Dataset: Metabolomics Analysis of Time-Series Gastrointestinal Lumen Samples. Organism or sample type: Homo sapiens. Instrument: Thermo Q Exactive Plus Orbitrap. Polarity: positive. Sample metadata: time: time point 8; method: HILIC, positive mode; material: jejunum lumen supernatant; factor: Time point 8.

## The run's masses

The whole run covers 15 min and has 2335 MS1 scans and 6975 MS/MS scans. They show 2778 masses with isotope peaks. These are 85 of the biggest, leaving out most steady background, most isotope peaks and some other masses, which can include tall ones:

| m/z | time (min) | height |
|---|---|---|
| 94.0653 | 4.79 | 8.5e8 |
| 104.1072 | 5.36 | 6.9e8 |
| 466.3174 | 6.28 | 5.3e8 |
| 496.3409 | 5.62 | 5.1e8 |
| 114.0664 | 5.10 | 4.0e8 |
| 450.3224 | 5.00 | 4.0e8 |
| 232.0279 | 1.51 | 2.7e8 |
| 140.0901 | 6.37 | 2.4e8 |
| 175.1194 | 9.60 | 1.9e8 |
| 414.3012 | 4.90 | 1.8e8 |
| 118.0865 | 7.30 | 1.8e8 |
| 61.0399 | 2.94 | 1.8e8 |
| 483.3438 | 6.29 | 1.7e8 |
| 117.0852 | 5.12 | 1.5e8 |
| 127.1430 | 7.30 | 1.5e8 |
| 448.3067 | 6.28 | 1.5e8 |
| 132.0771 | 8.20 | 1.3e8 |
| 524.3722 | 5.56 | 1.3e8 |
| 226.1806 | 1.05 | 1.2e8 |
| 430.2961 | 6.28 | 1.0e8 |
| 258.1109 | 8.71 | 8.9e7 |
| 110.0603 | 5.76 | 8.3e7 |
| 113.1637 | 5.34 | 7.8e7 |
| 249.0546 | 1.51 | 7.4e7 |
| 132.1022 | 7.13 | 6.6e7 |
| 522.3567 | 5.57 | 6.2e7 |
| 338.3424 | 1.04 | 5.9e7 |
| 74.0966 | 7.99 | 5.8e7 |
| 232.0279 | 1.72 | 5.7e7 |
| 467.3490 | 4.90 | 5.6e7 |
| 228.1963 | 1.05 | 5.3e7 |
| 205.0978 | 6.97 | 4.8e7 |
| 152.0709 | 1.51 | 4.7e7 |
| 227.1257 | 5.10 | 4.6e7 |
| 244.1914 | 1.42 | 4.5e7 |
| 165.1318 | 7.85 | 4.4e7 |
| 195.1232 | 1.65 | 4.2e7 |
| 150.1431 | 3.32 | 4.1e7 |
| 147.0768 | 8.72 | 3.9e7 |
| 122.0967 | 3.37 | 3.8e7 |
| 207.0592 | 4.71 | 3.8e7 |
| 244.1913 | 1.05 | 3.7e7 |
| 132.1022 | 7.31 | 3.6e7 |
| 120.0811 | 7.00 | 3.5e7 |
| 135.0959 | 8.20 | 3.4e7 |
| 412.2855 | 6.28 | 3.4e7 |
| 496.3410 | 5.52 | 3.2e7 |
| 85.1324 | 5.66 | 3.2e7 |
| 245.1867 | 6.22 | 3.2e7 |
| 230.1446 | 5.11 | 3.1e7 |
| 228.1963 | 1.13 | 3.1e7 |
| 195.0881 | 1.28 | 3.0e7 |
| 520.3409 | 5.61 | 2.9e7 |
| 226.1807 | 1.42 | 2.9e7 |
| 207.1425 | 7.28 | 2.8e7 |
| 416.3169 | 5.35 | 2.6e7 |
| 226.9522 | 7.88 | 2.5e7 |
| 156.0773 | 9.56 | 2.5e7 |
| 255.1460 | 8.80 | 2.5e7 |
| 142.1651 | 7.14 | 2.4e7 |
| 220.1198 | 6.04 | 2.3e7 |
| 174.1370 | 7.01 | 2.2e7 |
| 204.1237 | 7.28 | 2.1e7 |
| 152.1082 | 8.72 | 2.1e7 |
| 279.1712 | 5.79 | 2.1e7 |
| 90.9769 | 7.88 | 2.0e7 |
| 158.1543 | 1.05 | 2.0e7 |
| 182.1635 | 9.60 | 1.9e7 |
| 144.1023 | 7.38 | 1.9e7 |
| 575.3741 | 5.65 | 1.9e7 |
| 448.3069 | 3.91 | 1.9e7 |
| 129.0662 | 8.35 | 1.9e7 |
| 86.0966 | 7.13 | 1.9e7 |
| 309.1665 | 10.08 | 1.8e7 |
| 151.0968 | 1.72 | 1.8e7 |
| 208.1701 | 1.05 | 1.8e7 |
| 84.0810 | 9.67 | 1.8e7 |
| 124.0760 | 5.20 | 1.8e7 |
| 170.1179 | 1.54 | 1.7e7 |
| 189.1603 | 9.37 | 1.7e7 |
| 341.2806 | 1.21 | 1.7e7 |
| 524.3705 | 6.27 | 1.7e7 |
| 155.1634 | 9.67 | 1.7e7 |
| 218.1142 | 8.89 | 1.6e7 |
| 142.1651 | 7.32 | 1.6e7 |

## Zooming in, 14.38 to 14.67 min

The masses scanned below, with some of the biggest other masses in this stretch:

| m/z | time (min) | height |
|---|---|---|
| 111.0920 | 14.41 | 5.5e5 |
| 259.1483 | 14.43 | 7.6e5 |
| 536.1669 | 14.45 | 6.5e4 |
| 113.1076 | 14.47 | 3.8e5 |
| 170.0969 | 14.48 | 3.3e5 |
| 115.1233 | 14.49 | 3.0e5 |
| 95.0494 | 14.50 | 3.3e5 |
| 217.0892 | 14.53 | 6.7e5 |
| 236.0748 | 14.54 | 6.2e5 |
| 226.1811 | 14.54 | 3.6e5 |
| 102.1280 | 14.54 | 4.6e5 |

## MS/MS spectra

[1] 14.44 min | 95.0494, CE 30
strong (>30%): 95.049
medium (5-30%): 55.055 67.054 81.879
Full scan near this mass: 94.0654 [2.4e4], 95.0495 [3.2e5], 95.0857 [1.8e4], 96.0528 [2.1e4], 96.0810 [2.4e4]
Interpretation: Composition C6H7O+; not identified further. (p = 0.95).
Peak assignments:
  67.054 C5H7+ loss of CO
  95.049 C6H7O+ (precursor)
Structure candidates for C6H6O [M+H]+, most likely first:
  0.12 3-methylpenta-1,2,4-trien-1-one, C=CC(C)=C=C=O
  0.05 3-cyclopropylideneprop-2-enal, O=CC=C=C1CC1
  0.04 2-methyltricyclo[1.1.0.02,4]butane-1-carbaldehyde, CC12C3C1C32C=O
  0.79 other

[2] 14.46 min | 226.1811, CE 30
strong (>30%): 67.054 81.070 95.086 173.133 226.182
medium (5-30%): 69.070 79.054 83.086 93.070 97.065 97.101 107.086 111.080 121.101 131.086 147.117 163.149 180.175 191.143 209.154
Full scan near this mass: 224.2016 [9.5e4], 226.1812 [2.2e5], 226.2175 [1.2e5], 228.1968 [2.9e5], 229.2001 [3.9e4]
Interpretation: Composition C13H24NO2+; not identified further. (p = 1.00).
Peak assignments:
  67.054 C5H7+
  69.070 C5H9+
  79.054 C6H7+
  81.070 C6H9+
  83.086 C6H11+
  93.070 C7H9+
  95.086 C7H11+
  97.065 C6H9O+
  97.101 C7H13+
  107.086 C8H11+
  111.080 C7H11O+
  121.101 C9H13+
  131.086 C10H11+
  147.117 C11H15+
  163.149 C12H19+ loss of CH5NO2
  173.133 C13H17+ loss of 2 H2O + NH3
  180.175 C12H22N+ loss of CH2O2
  191.143 C13H19O+ loss of H2O + NH3
  209.154 C13H21O2+ loss of NH3
  226.182 C13H24NO2+ (precursor)

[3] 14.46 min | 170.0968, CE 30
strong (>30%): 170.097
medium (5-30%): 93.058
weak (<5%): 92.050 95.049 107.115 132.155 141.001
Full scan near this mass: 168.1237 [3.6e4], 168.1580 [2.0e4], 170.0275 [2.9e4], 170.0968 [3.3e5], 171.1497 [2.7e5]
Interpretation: Composition C12H12N+; not identified further. (p = 1.00). Class: Benzene and substituted derivatives.
Peak assignments:
  92.050 C6H6N+ loss of C6H6
  93.058 C6H7N+•
  170.097 C12H12N+ (precursor)

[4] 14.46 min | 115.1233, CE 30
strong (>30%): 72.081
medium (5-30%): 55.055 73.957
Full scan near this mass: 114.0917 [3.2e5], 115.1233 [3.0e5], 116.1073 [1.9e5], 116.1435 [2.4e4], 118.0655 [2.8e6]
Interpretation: Composition C6H15N2+; not identified further. (p = 1.00).
Peak assignments:
  55.055 C4H7+ loss of C2H8N2
  72.081 C4H10N+ loss of C2H5N
Structure candidates for C6H14N2 [M+H]+, most likely first:
  0.07 1-ethylpiperazine, CCN1CCNCC1
  0.04 1,2-diethyl-3-methyldiaziridine, CCN1C(C)N1CC
  0.89 other

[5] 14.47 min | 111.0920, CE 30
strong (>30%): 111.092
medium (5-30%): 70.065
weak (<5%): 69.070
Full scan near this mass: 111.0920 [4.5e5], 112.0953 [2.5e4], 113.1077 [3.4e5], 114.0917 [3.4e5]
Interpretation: Composition C6H11N2+; not identified further. (p = 1.00).
Peak assignments:
  69.070 C5H9+ loss of CH2N2
  70.065 C4H8N+ loss of C2H3N
  111.092 C6H11N2+ (precursor)

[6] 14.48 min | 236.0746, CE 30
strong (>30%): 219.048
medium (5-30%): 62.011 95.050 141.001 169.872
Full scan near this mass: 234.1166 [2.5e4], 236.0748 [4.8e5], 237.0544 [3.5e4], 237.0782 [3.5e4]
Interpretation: [M+NH4]+ of C12H10O2S: Diphenylsulfone, O=S(=O)(c1ccccc1)c1ccccc1. (p = 0.95). Class: Benzene and substituted derivatives.
Peak assignments:
  95.050 C6H7O+
  141.001 C6H5O2S+ (*S(=O)(=O)c1ccccc1)
  219.048 C12H11O2S+ loss of NH3
Structure candidates for C12H10O2S [M+NH4]+, most likely first:
  0.95 Diphenylsulfone, O=S(=O)(c1ccccc1)c1ccccc1
  0.05 other

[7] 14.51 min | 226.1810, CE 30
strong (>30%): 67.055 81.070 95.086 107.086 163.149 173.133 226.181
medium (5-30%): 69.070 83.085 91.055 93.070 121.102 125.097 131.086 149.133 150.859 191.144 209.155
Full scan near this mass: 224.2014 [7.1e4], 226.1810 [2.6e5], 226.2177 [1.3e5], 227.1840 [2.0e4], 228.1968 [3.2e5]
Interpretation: Composition C13H24NO2+; not identified further. (p = 0.98).
Peak assignments:
  67.055 C5H7+
  69.070 C5H9+
  81.070 C6H9+
  83.085 C6H11+
  91.055 C7H7+
  93.070 C7H9+
  95.086 C7H11+
  107.086 C8H11+
  121.102 C9H13+
  125.097 C8H13O+
  131.086 C10H11+
  149.133 C11H17+ loss of C2H7NO2
  163.149 C12H19+ loss of CH5NO2
  173.133 C13H17+ loss of 2 H2O + NH3
  191.144 C13H19O+ loss of H2O + NH3
  209.155 C13H21O2+ loss of NH3
  226.181 C13H24NO2+ (precursor)

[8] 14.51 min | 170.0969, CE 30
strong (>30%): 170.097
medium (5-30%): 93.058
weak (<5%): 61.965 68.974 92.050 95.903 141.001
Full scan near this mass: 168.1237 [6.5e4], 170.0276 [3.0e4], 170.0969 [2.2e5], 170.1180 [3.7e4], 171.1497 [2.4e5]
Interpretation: Composition C12H12N+; not identified further. (p = 1.00). Class: Benzene and substituted derivatives.
Peak assignments:
  92.050 C6H6N+ loss of C6H6
  93.058 C6H7N+•
  170.097 C12H12N+ (precursor)

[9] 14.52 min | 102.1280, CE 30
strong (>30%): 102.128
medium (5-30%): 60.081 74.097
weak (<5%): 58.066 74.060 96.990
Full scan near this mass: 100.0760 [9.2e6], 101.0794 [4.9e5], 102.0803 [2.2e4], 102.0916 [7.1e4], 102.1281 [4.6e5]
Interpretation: Composition C6H16N+; not identified further. (p = 1.00). Class: Organonitrogen compounds.
Peak assignments:
  58.066 C3H8N+ loss of C3H8
  60.081 C3H10N+ loss of C3H6
  74.097 C4H12N+ loss of C2H4
  102.128 C6H16N+ (precursor)

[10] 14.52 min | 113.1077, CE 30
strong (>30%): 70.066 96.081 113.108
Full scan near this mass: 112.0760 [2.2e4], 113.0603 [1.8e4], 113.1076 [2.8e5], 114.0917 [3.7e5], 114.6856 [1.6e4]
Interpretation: Ion C6H13N2+, likely [M+H]+ of C6H12N2; structure open. (p = 0.95).
Peak assignments:
  70.066 C4H8N+ loss of C2H5N
  96.081 C6H10N+ loss of NH3
  113.108 C6H13N2+ (precursor)

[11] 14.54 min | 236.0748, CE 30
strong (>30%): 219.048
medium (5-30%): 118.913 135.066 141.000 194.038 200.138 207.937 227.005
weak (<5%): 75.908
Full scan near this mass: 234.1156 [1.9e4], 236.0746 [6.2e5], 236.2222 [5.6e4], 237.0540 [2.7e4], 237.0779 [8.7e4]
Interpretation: Tentative composition C12H14NO2S+. (p = 0.86).
Peak assignments:
  141.000 C6H5O2S+ loss of C6H9N
  219.048 C12H11O2S+ loss of NH3

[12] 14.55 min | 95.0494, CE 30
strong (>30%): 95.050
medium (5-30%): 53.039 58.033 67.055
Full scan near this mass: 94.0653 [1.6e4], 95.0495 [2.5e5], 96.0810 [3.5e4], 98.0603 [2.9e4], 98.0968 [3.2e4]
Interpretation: Composition C6H7O+; not identified further. (p = 0.96).
Peak assignments:
  53.039 C4H5+ loss of C2H2O
  67.055 C5H7+ loss of CO
  95.050 C6H7O+ (precursor)
Structure candidates, most likely first:
  0.06 2-(2-methylidenecyclopropylidene)acetaldehyde, C=C1CC1=CC=O as [M+H]+
  0.04 5-Methylfurfuryl alcohol, Cc1ccc(CO)o1 as [M+H-H2O]+
  0.04 3-methylpenta-1,2,4-trien-1-one, C=CC(C)=C=C=O as [M+H]+
  0.03 hex-1-en-4-yn-1-one, CC#CCC=C=O as [M+H]+
  0.83 other

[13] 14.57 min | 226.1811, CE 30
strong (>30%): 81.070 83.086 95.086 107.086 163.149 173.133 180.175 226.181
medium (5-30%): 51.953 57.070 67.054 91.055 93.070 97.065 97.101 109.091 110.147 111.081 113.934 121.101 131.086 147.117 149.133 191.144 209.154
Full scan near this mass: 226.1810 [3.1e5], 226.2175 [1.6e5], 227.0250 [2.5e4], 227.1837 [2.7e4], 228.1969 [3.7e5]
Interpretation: Composition C13H24NO2+; not identified further. (p = 0.99).
Peak assignments:
  57.070 C4H9+
  67.054 C5H7+
  81.070 C6H9+
  83.086 C6H11+
  91.055 C7H7+
  93.070 C7H9+
  95.086 C7H11+
  97.065 C6H9O+
  97.101 C7H13+
  107.086 C8H11+
  111.081 C7H11O+
  121.101 C9H13+
  131.086 C10H11+
  147.117 C11H15+
  149.133 C11H17+ loss of C2H7NO2
  163.149 C12H19+ loss of CH5NO2
  173.133 C13H17+ loss of 2 H2O + NH3
  180.175 C12H22N+ loss of CH2O2
  191.144 C13H19O+ loss of H2O + NH3
  209.154 C13H21O2+ loss of NH3
  226.181 C13H24NO2+ (precursor)

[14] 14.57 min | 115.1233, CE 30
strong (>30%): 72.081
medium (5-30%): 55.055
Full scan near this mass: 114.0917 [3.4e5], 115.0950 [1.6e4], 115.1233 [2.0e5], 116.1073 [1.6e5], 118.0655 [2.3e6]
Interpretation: Ion C6H15N2+, likely [M+H]+ of C6H14N2; structure open. (p = 0.73).
Peak assignments:
  55.055 C4H7+ loss of C2H8N2
  72.081 C4H10N+ loss of C2H5N

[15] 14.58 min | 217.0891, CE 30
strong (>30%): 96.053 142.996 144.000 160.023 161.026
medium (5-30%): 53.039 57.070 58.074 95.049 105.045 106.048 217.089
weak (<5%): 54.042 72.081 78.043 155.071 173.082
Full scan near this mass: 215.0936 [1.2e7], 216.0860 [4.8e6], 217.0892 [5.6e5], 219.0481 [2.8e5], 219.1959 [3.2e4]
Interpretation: Likely magnesium adduct ion: MgC4H16N3O4Na+. (p = 0.55)

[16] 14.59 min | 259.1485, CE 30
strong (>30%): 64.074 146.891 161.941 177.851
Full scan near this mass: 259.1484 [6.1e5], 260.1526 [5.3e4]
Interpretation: Reads as inorganic or metal-containing ion. A better scan would help confirm this. (p = 0.78)

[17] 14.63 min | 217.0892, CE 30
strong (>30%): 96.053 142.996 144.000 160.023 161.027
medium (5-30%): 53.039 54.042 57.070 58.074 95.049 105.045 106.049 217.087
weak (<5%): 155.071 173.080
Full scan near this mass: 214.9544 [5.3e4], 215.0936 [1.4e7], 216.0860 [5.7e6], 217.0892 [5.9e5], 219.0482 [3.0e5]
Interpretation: Likely magnesium adduct ion: MgC4H16N3O4Na+. (p = 0.55)

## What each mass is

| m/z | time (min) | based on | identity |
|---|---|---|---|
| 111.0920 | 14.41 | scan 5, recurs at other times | C6H11N2+ (perhaps background, or a peak's tail) |
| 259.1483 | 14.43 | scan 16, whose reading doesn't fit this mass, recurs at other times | unknown (perhaps background, or a peak's tail) |
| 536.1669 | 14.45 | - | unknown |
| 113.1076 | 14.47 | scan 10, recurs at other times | probably C6H12N2 [M+H]+ (perhaps background, or a peak's tail) |
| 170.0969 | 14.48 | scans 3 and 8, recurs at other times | C12H12N+ (perhaps background, or a peak's tail) |
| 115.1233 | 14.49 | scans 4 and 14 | probably C6H14N2 [M+H]+ |
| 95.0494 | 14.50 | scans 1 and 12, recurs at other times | C6H7O+ (perhaps background, or a peak's tail) |
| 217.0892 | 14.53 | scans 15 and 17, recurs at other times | probably a magnesium adduct ion (perhaps background, or a peak's tail) |
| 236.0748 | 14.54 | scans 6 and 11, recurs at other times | Diphenylsulfone, C12H10O2S [M+NH4]+, usually a lab contaminant (perhaps background, or a peak's tail) |
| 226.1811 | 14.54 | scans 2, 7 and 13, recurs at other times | C13H24NO2+ (perhaps background, or a peak's tail) |
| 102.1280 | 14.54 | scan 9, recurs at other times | C6H16N+ (perhaps background, or a peak's tail) |